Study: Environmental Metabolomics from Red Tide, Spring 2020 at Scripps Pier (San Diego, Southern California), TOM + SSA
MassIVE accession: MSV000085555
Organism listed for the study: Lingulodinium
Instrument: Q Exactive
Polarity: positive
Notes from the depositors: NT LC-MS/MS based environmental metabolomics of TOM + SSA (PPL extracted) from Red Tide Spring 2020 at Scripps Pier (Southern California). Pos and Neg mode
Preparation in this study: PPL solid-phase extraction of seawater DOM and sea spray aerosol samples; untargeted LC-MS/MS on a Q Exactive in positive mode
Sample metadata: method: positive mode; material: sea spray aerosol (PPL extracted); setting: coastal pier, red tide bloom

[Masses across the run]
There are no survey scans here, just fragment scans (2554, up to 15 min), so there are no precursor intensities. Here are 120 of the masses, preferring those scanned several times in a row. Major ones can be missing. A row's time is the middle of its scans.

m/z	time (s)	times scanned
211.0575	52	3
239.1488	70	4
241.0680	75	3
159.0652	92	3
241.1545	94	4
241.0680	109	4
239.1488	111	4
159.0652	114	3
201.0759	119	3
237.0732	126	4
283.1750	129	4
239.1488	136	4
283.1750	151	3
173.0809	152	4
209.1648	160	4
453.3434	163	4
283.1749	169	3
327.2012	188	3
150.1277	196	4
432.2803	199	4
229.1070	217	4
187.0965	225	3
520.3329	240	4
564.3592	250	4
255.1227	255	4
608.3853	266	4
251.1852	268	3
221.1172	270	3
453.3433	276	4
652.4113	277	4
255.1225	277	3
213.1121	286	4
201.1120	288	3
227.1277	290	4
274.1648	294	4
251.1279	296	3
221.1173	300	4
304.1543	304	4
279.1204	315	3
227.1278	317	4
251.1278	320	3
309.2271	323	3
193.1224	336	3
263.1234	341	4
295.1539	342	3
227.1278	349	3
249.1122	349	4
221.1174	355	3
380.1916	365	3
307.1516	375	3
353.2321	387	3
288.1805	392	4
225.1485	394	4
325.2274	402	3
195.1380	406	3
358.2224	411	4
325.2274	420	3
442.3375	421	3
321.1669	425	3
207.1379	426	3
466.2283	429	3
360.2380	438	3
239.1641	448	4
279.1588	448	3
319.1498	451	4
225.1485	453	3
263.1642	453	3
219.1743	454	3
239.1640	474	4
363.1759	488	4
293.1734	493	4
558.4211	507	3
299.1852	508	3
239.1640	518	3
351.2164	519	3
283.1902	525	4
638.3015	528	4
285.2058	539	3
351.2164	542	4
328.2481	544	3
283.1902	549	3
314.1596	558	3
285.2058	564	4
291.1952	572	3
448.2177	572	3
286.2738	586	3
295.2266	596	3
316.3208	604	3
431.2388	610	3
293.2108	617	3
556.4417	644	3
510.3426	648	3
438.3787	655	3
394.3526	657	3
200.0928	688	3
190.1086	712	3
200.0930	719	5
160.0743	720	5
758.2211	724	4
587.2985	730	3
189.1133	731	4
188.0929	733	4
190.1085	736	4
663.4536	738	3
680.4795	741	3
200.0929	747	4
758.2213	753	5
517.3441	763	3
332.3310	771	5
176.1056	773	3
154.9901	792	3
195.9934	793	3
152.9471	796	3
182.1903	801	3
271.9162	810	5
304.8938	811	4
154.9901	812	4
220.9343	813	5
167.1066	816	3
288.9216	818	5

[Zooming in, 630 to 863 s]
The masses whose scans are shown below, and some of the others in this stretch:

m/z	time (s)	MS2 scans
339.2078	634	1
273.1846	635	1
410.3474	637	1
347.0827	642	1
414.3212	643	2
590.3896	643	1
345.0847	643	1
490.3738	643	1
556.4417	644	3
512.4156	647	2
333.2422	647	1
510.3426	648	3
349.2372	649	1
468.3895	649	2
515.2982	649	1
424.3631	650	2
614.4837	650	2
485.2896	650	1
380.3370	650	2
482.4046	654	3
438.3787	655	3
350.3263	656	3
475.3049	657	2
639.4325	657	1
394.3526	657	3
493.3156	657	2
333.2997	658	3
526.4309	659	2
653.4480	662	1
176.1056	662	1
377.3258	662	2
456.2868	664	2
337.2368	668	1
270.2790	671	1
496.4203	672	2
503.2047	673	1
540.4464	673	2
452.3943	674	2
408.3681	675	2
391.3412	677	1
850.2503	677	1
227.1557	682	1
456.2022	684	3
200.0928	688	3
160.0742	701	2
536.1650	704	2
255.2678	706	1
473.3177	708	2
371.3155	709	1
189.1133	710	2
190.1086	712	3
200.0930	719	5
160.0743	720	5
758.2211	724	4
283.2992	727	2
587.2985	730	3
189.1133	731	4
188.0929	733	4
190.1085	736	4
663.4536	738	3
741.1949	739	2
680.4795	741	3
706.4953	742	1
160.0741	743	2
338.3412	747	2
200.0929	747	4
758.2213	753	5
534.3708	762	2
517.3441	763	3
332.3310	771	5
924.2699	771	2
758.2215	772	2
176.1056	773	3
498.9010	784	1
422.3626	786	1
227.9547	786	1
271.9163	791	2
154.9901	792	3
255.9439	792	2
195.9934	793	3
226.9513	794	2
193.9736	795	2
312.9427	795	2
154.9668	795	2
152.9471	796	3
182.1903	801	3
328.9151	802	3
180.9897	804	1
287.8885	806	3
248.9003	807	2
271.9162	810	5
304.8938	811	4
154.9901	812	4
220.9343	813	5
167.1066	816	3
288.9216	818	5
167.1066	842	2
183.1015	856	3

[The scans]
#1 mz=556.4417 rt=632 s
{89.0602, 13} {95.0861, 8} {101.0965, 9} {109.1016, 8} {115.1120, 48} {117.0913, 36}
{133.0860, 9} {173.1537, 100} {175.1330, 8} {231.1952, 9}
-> Ion C28H62NO9+, likely [M+NH4]+ of C28H58O9; structure open. Likely class: Organooxygen compounds.
Assigned peaks: m/z 231.1952 C13H27O3+ | m/z 175.1330 C9H19O3+ | m/z 173.1537 C10H21O2+ | m/z 117.0913 C6H13O2+ | m/z 115.1120 C7H15O+ | m/z 109.1016 C8H13+ | m/z 101.0965 C6H13O+ | m/z 95.0861 C7H11+ | m/z 89.0602 C4H9O2+

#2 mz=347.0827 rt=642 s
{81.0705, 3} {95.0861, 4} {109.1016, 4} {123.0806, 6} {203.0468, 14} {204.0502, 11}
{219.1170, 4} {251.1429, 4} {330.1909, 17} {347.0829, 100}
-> By mass alone: 109.1016 C8H13+, 95.0861 C7H11+, 81.0705 C6H9+. Formula: undetermined. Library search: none.

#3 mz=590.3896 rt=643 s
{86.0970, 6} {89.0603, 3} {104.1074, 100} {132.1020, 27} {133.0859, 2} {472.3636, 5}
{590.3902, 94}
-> By mass alone: 132.1020 C6H14NO2+, 104.1074 C5H14NO+, 86.0970 C5H12N+. Candidate ion formulas, none certain: C30H56NO10+ 0.83. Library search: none.

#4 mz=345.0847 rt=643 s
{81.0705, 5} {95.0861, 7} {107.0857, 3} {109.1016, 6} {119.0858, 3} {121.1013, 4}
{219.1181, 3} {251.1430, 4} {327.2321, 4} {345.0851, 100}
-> By mass alone: 119.0858 C9H11+, 109.1016 C8H13+, 107.0857 C8H11+, 95.0861 C7H11+, 81.0705 C6H9+. Candidate ion formulas, none certain: C13H18N2O7P+ 0.30. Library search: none.

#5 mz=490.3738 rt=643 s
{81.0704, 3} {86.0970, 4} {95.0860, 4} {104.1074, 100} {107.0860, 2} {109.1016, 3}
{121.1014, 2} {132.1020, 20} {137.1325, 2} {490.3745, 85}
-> [M+H]+ of C26H51NO7; probably LDGCC 16:0, CCCCCCCCCCCCCCCC(=O)OCC(O)COC(OCC[N+](C)(C)C)C(=O)[O-] or a near isomer.
Assigned peaks: m/z 490.3745 C26H52NO7+ (precursor) | m/z 132.1020 C6H14NO2+ | m/z 104.1074 C5H14NO+ | m/z 95.0860 C7H11+

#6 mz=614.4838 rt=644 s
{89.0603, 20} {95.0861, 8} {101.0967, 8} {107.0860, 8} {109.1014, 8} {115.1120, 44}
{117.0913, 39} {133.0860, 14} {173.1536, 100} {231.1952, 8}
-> Ion C31H68NO10+, likely [M+NH4]+ of C31H64O10; structure open. Likely class: Organooxygen compounds.
Assigned peaks: m/z 231.1952 C13H27O3+ | m/z 173.1536 C10H21O2+ | m/z 117.0913 C6H13O2+ | m/z 115.1120 C7H15O+ | m/z 109.1014 C8H13+ | m/z 107.0860 C8H11+ | m/z 101.0967 C6H13O+ | m/z 95.0861 C7H11+ | m/z 89.0603 C4H9O2+
Structure candidates for C31H64O10 [M+NH4]+, most likely first: CCCCOCC(C)OCC(C)OCC(C)OCC(C)OCC(C)OCC(C)OCC(C)OCC(C)OCC(C)O: 0.43 | CCCCOC(C)COC(C)COC(C)COC(C)COC(C)COC(C)COC(C)COC(C)COC(C)CO: 0.14 | not listed: 0.43

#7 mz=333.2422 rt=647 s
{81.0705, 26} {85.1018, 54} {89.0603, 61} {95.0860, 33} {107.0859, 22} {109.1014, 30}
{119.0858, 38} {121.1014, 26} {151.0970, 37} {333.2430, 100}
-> Ion C21H33O3+, likely [M+H]+ of C21H32O3; structure open.
Assigned peaks: m/z 333.2430 C21H33O3+ (precursor) | m/z 119.0858 C9H11+ | m/z 109.1014 C8H13+ | m/z 107.0859 C8H11+ | m/z 95.0860 C7H11+ | m/z 85.1018 C6H13+ | m/z 81.0705 C6H9+

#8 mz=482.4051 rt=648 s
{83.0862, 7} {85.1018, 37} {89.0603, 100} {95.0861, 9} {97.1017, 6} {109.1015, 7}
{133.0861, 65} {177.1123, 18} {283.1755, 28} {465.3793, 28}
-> Ion C25H56NO7+, likely [M+NH4]+ of C25H52O7; structure open. Likely class: Organooxygen compounds.
Assigned peaks: m/z 465.3793 C25H53O7+ (NH3 lost) | m/z 283.1755 C12H27O7+ (C13H29N lost) | m/z 109.1015 C8H13+ | m/z 97.1017 C7H13+ | m/z 95.0861 C7H11+ | m/z 85.1018 C6H13+ | m/z 83.0862 C6H11+

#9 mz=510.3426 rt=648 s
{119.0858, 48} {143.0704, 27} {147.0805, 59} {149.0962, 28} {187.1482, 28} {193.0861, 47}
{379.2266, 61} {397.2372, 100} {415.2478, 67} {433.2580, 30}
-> Ion formula C28H48NO7+; adduct and structure open.
Assigned peaks: m/z 433.2580 C25H37O6+ | m/z 415.2478 C25H35O5+ | m/z 397.2372 C25H33O4+ | m/z 379.2266 C25H31O3+ | m/z 193.0861 C11H13O3+ | m/z 187.1482 C14H19+ | m/z 147.0805 C10H11O+ | m/z 143.0704 C7H11O3+ | m/z 119.0858 C9H11+

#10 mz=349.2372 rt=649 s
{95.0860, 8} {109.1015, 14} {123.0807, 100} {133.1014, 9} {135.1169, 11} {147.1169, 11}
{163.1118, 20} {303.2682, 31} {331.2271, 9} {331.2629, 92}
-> Ion formula C21H33O4+; adduct and structure open.
Assigned peaks: m/z 331.2271 C21H31O3+ (H2O lost) | m/z 163.1118 C11H15O+ (C10H18O3 lost) | m/z 147.1169 C11H15+ | m/z 135.1169 C10H15+ | m/z 109.1015 C8H13+ | m/z 95.0860 C7H11+

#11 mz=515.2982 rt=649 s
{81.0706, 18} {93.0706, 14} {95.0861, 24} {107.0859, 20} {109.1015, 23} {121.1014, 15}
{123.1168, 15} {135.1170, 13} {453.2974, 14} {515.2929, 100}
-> By mass alone: 135.1170 C10H15+, 123.1168 C9H15+, 109.1015 C8H13+, 107.0859 C8H11+, 95.0861 C7H11+, 93.0706 C7H9+, 81.0706 C6H9+. Candidate ion formulas, none certain: C28H44NaO7+ 0.18. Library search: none.

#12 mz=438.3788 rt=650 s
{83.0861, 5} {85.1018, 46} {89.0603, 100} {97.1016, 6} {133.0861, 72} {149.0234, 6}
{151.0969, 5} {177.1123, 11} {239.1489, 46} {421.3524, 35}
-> Ion C23H52NO6+, likely [M+NH4]+ of C23H48O6; structure open. Likely class: Organooxygen compounds.
Assigned peaks: m/z 421.3524 C23H49O6+ (NH3 lost) | m/z 239.1489 C10H23O6+ (C13H29N lost) | m/z 151.0969 C6H15O4+ | m/z 97.1016 C7H13+ | m/z 85.1018 C6H13+ | m/z 83.0861 C6H11+

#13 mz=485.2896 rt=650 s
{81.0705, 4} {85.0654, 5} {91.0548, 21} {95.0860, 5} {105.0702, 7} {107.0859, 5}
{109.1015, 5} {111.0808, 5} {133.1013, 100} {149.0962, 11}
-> [M+H]+ of C29H40O6; probably CCCc1ccc(C2OC(C(O)CO)C3OC(c4ccc(CCC)cc4)OC(CCC)C3O2)cc1 or a near isomer. Likely class: Benzene and substituted derivatives.
Assigned peaks: m/z 111.0808 C7H11O+ | m/z 109.1015 C8H13+ | m/z 107.0859 C8H11+ | m/z 105.0702 C8H9+ | m/z 95.0860 C7H11+ | m/z 91.0548 C7H7+ | m/z 85.0654 C5H9O+ | m/z 81.0705 C6H9+
Structure candidates for C29H40O6 [M+H]+, most likely first: CCCc1ccc(C2OC(C(O)CO)C3OC(c4ccc(CCC)cc4)OC(CCC)C3O2)cc1: 0.18 | not listed: 0.82

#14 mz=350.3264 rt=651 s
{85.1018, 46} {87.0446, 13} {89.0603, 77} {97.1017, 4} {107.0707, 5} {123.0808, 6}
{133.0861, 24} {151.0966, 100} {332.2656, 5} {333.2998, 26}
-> Ion C19H44NO4+, likely [M+NH4]+ of C19H40O4; structure open. Likely class: Organooxygen compounds.
Assigned peaks: m/z 333.2998 C19H41O4+ (NH3 lost) | m/z 151.0966 C6H15O4+ (C13H29N lost) | m/z 107.0707 C4H11O3+ | m/z 87.0446 C4H7O2+ | m/z 85.1018 C6H13+
Structure candidates for C19H40O4 [M+NH4]+, most likely first: 2-[2-(2-tridecoxyethoxy)ethoxy]ethanol, CCCCCCCCCCCCCOCCOCCOCCO: 0.46 | 2-[2-[2-(11-methyldodecoxy)ethoxy]ethoxy]ethanol, CC(C)CCCCCCCCCCOCCOCCOCCO: 0.05 | CCCCCCCCCCCCOCCCOCCOCCO (in silico): 0.03 | not listed: 0.46

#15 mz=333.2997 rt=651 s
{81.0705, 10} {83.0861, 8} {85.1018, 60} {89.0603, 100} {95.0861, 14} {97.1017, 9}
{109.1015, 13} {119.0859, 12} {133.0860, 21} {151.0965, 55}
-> Comes out with scan 14, and the two masses fit one molecule, C19H40O4, as [M+NH4]+ there and [M+H]+ here. Tentatively 2-[2-(2-tridecoxyethoxy)ethoxy]ethanol, CCCCCCCCCCCCCOCCOCCOCCO or a related isomer (C19H40O4, [M+H]+). Likely class: Organooxygen compounds.
Assigned peaks: m/z 151.0965 C6H15O4+ (C13H26 lost) | m/z 119.0859 C9H11+ | m/z 109.1015 C8H13+ | m/z 97.1017 C7H13+ | m/z 95.0861 C7H11+ | m/z 85.1018 C6H13+ | m/z 83.0861 C6H11+ | m/z 81.0705 C6H9+
Structure candidates for C19H40O4 [M+H]+, most likely first: 2-[2-(2-tridecoxyethoxy)ethoxy]ethanol, CCCCCCCCCCCCCOCCOCCOCCO: 0.18 | not listed: 0.82

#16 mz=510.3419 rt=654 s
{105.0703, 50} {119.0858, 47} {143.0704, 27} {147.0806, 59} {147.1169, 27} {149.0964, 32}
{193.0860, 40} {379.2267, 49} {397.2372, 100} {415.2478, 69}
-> Ion C28H48NO7+, likely [M+NH4]+ of C28H44O7; structure open.
Assigned peaks: m/z 415.2478 C25H35O5+ | m/z 397.2372 C25H33O4+ | m/z 379.2267 C25H31O3+ | m/z 193.0860 C11H13O3+ | m/z 147.1169 C11H15+ | m/z 147.0806 C10H11O+ | m/z 143.0704 C7H11O3+ | m/z 119.0858 C9H11+ | m/z 105.0703 C8H9+

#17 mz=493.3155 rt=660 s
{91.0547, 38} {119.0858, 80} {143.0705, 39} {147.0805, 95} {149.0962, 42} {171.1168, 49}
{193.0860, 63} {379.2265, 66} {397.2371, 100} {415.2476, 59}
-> Ion C28H45O7+, likely [M+H]+ of C28H44O7; structure open.
Assigned peaks: m/z 415.2476 C25H35O5+ | m/z 397.2371 C25H33O4+ | m/z 379.2265 C25H31O3+ | m/z 193.0860 C11H13O3+ | m/z 171.1168 C13H15+ | m/z 147.0805 C10H11O+ | m/z 143.0705 C7H11O3+ | m/z 119.0858 C9H11+ | m/z 91.0547 C7H7+

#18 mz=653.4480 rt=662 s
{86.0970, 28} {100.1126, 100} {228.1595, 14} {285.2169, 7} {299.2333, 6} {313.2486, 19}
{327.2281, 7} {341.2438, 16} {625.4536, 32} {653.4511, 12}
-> Tentatively Sporidesmolide II, CCC(C)C1N=C(O)C(C(C)C)OC(=O)C(CC(C)C)N(C)C(=O)C(C(C)C)N=C(O)C(C(C)C)OC(=O)C(CC(C)C)N=C1O or a related isomer (C34H60N4O8, [M+H]+). Likely class: Peptidomimetics.
Assigned peaks: m/z 653.4511 C34H61N4O8+ (precursor) | m/z 625.4536 C33H61N4O7+ (CO lost) | m/z 341.2438 C18H33N2O4+ | m/z 327.2281 C17H31N2O4+ | m/z 313.2486 C17H33N2O3+ | m/z 299.2333 C16H31N2O3+ | m/z 285.2169 C15H29N2O3+ | m/z 228.1595 C12H22NO3+ | m/z 100.1126 C6H14N+ | m/z 86.0970 C5H12N+

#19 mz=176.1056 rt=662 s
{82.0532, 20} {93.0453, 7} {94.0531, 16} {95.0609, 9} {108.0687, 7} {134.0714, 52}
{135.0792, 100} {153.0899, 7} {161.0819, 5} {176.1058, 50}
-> By mass alone: 134.0714 C7H8N3+. Formula: undetermined. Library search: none.

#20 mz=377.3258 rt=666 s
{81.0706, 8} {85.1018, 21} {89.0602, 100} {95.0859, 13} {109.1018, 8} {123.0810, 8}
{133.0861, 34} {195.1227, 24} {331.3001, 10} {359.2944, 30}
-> Tentatively 2-[2-[2-(2-tridecoxyethoxy)ethoxy]ethoxy]ethanol, CCCCCCCCCCCCCOCCOCCOCCOCCO or a related isomer (C21H44O5, [M+H]+). Likely class: Organooxygen compounds.
Assigned peaks: m/z 195.1227 C8H19O5+ (C13H26 lost) | m/z 109.1018 C8H13+ | m/z 95.0859 C7H11+ | m/z 85.1018 C6H13+ | m/z 81.0706 C6H9+

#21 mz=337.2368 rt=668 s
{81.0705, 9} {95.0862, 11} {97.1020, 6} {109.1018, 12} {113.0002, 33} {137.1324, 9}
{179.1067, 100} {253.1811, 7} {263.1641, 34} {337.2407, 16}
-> Ion C20H33O4+, likely [M+H]+ of C20H32O4; structure open.
Assigned peaks: m/z 337.2407 C20H33O4+ (precursor) | m/z 263.1641 C16H23O3+ (C4H10O lost) | m/z 253.1811 C15H25O3+ (C5H8O lost) | m/z 179.1067 C11H15O2+ (C9H18O2 lost) | m/z 137.1324 C10H17+ | m/z 109.1018 C8H13+ | m/z 97.1020 C7H13+ | m/z 95.0862 C7H11+ | m/z 81.0705 C6H9+

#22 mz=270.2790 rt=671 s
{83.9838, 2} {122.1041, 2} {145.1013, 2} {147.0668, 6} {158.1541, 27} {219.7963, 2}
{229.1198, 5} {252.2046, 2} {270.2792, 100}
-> Ion C17H36NO+, likely [M+H]+ of C17H35NO; structure open. A better scan would help confirm this.
Assigned peaks: m/z 270.2792 C17H36NO+ (precursor) | m/z 158.1541 C9H20NO+ (C8H16 lost)
Structure candidates for C17H35NO [M+H]+, most likely first: 7-methyl-N-octyloctanamide, CCCCCCCCNC(=O)CCCCCC(C)C: 0.25 | Capsi-amide, CC(=O)NCCCCCCCCCCCCC(C)C: 0.12 | N-dodecylpentanamide, CCCCCCCCCCCCNC(=O)CCCC: 0.06 | N-Methyl hexadecanamide, CCCCCCCCCCCCCCCC(=O)NC: 0.03 | not listed: 0.54

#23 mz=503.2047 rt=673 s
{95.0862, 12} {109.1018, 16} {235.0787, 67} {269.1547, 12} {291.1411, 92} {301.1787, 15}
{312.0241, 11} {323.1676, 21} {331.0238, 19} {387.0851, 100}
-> By mass alone: 109.1018 C8H13+, 95.0862 C7H11+. Formula: undetermined. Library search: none.

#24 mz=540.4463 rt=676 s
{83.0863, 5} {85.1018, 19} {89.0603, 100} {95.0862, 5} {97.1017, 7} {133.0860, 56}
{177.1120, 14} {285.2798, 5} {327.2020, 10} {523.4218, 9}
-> Tentatively CCCCCCCCCCCCCCOCCOCCOCCOCCOCCOCCOCCO or a related isomer (C28H58O8, [M+NH4]+). Likely class: Organooxygen compounds.
Assigned peaks: m/z 523.4218 C28H59O8+ (NH3 lost) | m/z 327.2020 C14H31O8+ | m/z 285.2798 C18H37O2+ | m/z 97.1017 C7H13+ | m/z 95.0862 C7H11+ | m/z 85.1018 C6H13+ | m/z 83.0863 C6H11+

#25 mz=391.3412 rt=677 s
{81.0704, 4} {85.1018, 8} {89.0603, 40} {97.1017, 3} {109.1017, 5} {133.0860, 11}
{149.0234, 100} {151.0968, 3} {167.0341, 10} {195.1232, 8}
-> Ion formula C22H47O5+; adduct and structure open.

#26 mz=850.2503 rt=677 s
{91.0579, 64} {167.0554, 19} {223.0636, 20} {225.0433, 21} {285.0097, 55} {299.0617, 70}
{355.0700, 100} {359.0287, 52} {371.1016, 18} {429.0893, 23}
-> Reads as siloxane background ion.

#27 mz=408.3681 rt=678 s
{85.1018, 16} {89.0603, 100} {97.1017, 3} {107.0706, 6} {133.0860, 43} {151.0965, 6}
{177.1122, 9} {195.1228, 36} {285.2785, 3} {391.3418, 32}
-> Tentatively 2-[2-[2-(2-tetradecoxyethoxy)ethoxy]ethoxy]ethanol, CCCCCCCCCCCCCCOCCOCCOCCOCCO or a related isomer (C22H46O5, [M+NH4]+). Likely class: Organooxygen compounds.
Assigned peaks: m/z 391.3418 C22H47O5+ (NH3 lost) | m/z 195.1228 C8H19O5+ | m/z 151.0965 C6H15O4+ | m/z 107.0706 C4H11O3+ | m/z 85.1018 C6H13+

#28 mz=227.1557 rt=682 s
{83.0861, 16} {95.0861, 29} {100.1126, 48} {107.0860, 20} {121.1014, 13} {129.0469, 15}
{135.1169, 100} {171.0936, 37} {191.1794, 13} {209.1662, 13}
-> Tentative composition C14H24Cl+.
Assigned peaks: m/z 191.1794 C14H23+ (HCl lost) | m/z 171.0936 C10H16Cl+ (C4H8 lost) | m/z 135.1169 C10H15+ (C4H9Cl lost) | m/z 129.0469 C7H10Cl+ (C7H14 lost) | m/z 107.0860 C8H11+ (C6H13Cl lost) | m/z 95.0861 C7H11+ (C7H13Cl lost) | m/z 83.0861 C6H11+ (C8H13Cl lost)

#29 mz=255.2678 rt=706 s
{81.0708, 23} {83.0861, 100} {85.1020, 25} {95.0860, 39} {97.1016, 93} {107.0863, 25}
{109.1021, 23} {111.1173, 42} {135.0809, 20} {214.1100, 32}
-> Tentative composition C17H35O+.

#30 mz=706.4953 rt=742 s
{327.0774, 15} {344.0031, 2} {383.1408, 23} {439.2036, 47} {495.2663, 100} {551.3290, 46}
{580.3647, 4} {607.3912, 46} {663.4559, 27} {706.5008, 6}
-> Candidate ion formulas, none certain: C44H69NO4P+ 0.10. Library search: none.

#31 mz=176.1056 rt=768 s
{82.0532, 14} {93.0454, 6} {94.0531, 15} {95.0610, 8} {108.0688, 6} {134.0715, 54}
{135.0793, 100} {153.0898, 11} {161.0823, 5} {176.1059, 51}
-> By mass alone: 134.0715 C7H8N3+. Formula: undetermined. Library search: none.

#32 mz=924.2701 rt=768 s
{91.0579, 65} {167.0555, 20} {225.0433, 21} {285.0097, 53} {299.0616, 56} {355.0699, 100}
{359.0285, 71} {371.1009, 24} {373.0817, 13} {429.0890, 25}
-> Reads as siloxane background ion.

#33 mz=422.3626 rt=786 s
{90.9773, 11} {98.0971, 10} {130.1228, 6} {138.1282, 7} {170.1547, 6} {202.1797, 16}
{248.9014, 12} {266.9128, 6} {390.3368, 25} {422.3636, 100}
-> Tentative composition C26H48NO3+.
Assigned peaks: m/z 422.3636 C26H48NO3+ (precursor) | m/z 390.3368 C25H44NO2+ (CH4O lost) | m/z 202.1797 C11H24NO2+ | m/z 170.1547 C10H20NO+ | m/z 138.1282 C9H16N+ | m/z 130.1228 C7H16NO+ | m/z 98.0971 C6H12N+

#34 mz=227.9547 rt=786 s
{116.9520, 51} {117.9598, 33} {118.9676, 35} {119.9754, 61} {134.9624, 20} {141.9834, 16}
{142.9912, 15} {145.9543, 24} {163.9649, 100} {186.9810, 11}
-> Reads as inorganic or metal-containing ion.

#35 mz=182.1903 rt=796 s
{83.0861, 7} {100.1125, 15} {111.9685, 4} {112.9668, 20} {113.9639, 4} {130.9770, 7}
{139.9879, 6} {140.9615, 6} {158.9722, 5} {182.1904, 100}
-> Ion formula C12H24N+; adduct and structure open.

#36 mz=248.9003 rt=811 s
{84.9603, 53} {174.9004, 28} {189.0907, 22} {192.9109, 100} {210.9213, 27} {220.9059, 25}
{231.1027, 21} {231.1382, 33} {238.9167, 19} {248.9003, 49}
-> Precursor loses CO to 220.9059, C2H2O3 to 174.9004. Formula: undetermined. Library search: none.

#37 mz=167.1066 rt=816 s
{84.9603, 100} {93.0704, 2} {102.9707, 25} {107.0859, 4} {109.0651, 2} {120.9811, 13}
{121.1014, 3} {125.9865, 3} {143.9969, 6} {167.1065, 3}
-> Tentative composition C10H15O2+. Much of the strong signal is not assigned to this ion.

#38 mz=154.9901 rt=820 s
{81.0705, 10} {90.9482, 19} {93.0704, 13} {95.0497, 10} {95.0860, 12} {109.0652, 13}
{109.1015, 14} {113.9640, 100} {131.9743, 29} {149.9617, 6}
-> Reads as iron adduct ion (FeC4H7N2O+).

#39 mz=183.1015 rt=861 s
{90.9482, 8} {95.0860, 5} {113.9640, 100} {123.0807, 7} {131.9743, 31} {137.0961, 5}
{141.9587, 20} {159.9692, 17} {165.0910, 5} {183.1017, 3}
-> Reads as inorganic or metal-containing ion.

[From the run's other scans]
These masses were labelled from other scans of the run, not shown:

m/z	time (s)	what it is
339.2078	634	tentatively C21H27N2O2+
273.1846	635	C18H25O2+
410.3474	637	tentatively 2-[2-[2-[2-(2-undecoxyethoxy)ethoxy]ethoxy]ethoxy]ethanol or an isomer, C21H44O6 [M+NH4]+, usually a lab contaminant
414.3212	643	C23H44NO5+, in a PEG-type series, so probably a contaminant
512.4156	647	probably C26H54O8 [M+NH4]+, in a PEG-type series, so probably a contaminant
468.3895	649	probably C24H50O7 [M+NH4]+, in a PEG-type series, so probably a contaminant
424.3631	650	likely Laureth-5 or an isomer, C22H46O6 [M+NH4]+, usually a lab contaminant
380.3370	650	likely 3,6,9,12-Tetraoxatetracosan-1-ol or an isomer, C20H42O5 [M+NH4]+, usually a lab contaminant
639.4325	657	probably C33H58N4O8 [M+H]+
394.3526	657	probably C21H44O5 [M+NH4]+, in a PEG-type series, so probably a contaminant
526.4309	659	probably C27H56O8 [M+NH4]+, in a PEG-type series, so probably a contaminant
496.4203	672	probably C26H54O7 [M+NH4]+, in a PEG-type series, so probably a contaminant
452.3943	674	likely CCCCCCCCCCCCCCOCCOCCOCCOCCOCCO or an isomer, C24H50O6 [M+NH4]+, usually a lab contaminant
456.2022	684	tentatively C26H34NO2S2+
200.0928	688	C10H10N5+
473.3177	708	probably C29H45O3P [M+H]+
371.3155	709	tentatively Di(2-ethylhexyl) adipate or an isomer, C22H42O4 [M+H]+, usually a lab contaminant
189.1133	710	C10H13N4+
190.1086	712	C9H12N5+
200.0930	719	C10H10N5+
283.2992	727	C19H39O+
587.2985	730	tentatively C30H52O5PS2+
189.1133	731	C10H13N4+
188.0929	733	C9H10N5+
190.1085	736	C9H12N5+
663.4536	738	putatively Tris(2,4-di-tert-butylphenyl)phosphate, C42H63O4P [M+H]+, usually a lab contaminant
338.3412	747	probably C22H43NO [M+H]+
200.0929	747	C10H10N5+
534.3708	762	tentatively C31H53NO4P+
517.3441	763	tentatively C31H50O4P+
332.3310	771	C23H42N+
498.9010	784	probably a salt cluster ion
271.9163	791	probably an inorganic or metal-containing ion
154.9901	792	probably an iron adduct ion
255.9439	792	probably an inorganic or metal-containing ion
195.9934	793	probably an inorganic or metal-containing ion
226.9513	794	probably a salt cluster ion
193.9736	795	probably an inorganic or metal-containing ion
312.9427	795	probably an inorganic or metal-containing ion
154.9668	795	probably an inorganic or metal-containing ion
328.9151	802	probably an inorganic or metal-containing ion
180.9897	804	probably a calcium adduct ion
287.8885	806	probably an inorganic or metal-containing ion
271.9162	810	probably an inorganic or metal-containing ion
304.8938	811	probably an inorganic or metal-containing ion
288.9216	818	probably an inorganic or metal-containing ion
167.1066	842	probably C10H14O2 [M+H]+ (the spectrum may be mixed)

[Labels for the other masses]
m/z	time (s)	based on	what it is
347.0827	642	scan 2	unknown
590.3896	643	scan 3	unknown
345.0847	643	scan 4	unknown
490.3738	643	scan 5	likely LDGCC 16:0 or an isomer, C26H51NO7 [M+H]+
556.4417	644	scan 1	probably C28H58O9 [M+NH4]+, in a PEG-type series, so probably a contaminant
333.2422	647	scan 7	probably C21H32O3 [M+H]+
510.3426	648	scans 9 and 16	probably C28H44O7 [M+NH4]+
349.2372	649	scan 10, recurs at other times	C21H33O4+ (perhaps background, or a peak's tail)
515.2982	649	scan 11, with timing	probably [M+Na]+ of the molecule that gives 510.3426 (C28H44O7)
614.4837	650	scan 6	probably C31H64O10 [M+NH4]+
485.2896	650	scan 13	likely CCCc1ccc(C2OC(C(O)CO)C3OC(c4ccc(CCC)cc4)OC(CCC)C3O2)cc1 or an isomer, C29H40O6 [M+H]+
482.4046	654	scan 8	probably C25H52O7 [M+NH4]+, in a PEG-type series, so probably a contaminant
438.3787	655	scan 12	probably C23H48O6 [M+NH4]+, in a PEG-type series, so probably a contaminant
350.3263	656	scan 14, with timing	probably [M+NH4]+ of the molecule that gives 333.2997 (tentatively 2-[2-(2-tridecoxyethoxy)ethoxy]ethanol or an isomer), usually a lab contaminant
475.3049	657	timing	probably [M+H-H2O]+ of the molecule that gives 493.3156 (C28H44O7)
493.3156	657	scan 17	probably C28H44O7 [M+H]+
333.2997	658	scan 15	tentatively 2-[2-(2-tridecoxyethoxy)ethoxy]ethanol or an isomer, C19H40O4 [M+H]+, usually a lab contaminant
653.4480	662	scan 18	tentatively Sporidesmolide II or an isomer, C34H60N4O8 [M+H]+
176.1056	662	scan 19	unknown
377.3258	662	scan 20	tentatively 2-[2-[2-(2-tridecoxyethoxy)ethoxy]ethoxy]ethanol or an isomer, C21H44O5 [M+H]+, usually a lab contaminant
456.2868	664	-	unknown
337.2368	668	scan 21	probably C20H32O4 [M+H]+
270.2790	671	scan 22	probably C17H35NO [M+H]+
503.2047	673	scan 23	unknown
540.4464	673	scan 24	tentatively CCCCCCCCCCCCCCOCCOCCOCCOCCOCCOCCOCCO or an isomer, C28H58O8 [M+NH4]+, usually a lab contaminant
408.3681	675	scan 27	tentatively 2-[2-[2-(2-tetradecoxyethoxy)ethoxy]ethoxy]ethanol or an isomer, C22H46O5 [M+NH4]+, usually a lab contaminant
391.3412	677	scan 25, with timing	probably [M+H]+ of the molecule that gives 408.3681 (C22H46O5), usually a lab contaminant
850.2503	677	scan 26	probably a siloxane background ion
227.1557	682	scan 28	tentatively C14H24Cl+
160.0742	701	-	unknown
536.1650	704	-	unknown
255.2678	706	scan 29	tentatively C17H35O+
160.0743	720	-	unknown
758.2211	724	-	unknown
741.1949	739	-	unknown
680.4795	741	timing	probably [M+NH4]+ of the molecule that gives 663.4536 (putatively Tris(2,4-di-tert-butylphenyl)phosphate), usually a lab contaminant
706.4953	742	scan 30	unknown
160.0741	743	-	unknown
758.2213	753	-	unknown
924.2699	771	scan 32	probably a siloxane background ion
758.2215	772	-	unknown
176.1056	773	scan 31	unknown
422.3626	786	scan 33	tentatively C26H48NO3+
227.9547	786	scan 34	probably an inorganic or metal-containing ion
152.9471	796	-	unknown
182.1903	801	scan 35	probably C12H24N+
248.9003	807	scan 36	unknown
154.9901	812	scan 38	probably an iron adduct ion
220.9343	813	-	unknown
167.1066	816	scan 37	tentatively C10H15O2+ (the spectrum may be mixed)
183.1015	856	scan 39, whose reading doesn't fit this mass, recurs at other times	unknown (perhaps background, or a peak's tail)

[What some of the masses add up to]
- At 648 s, 2 masses probably come from one molecule, C28H44O7: 510.3426 [M+NH4]+ and 515.2982 [M+Na]+.
- At 657 s, 2 masses probably come from one molecule, C28H44O7: 493.3156 [M+H]+ and 475.3049 [M+H-H2O]+.
- At 658 s, 2 masses probably come from one molecule, tentatively 2-[2-(2-tridecoxyethoxy)ethoxy]ethanol or an isomer (C19H40O4), usually a lab contaminant: 333.2997 [M+H]+ and 350.3263 [M+NH4]+.
- At 675 s, 2 masses probably come from one molecule, tentatively 2-[2-[2-(2-tetradecoxyethoxy)ethoxy]ethoxy]ethanol or an isomer (C22H46O5), usually a lab contaminant: 408.3681 [M+NH4]+ and 391.3412 [M+H]+.
- At 738 s, 2 masses probably come from one molecule, putatively Tris(2,4-di-tert-butylphenyl)phosphate (C42H63O4P), usually a lab contaminant: 663.4536 [M+H]+ and 680.4795 [M+NH4]+.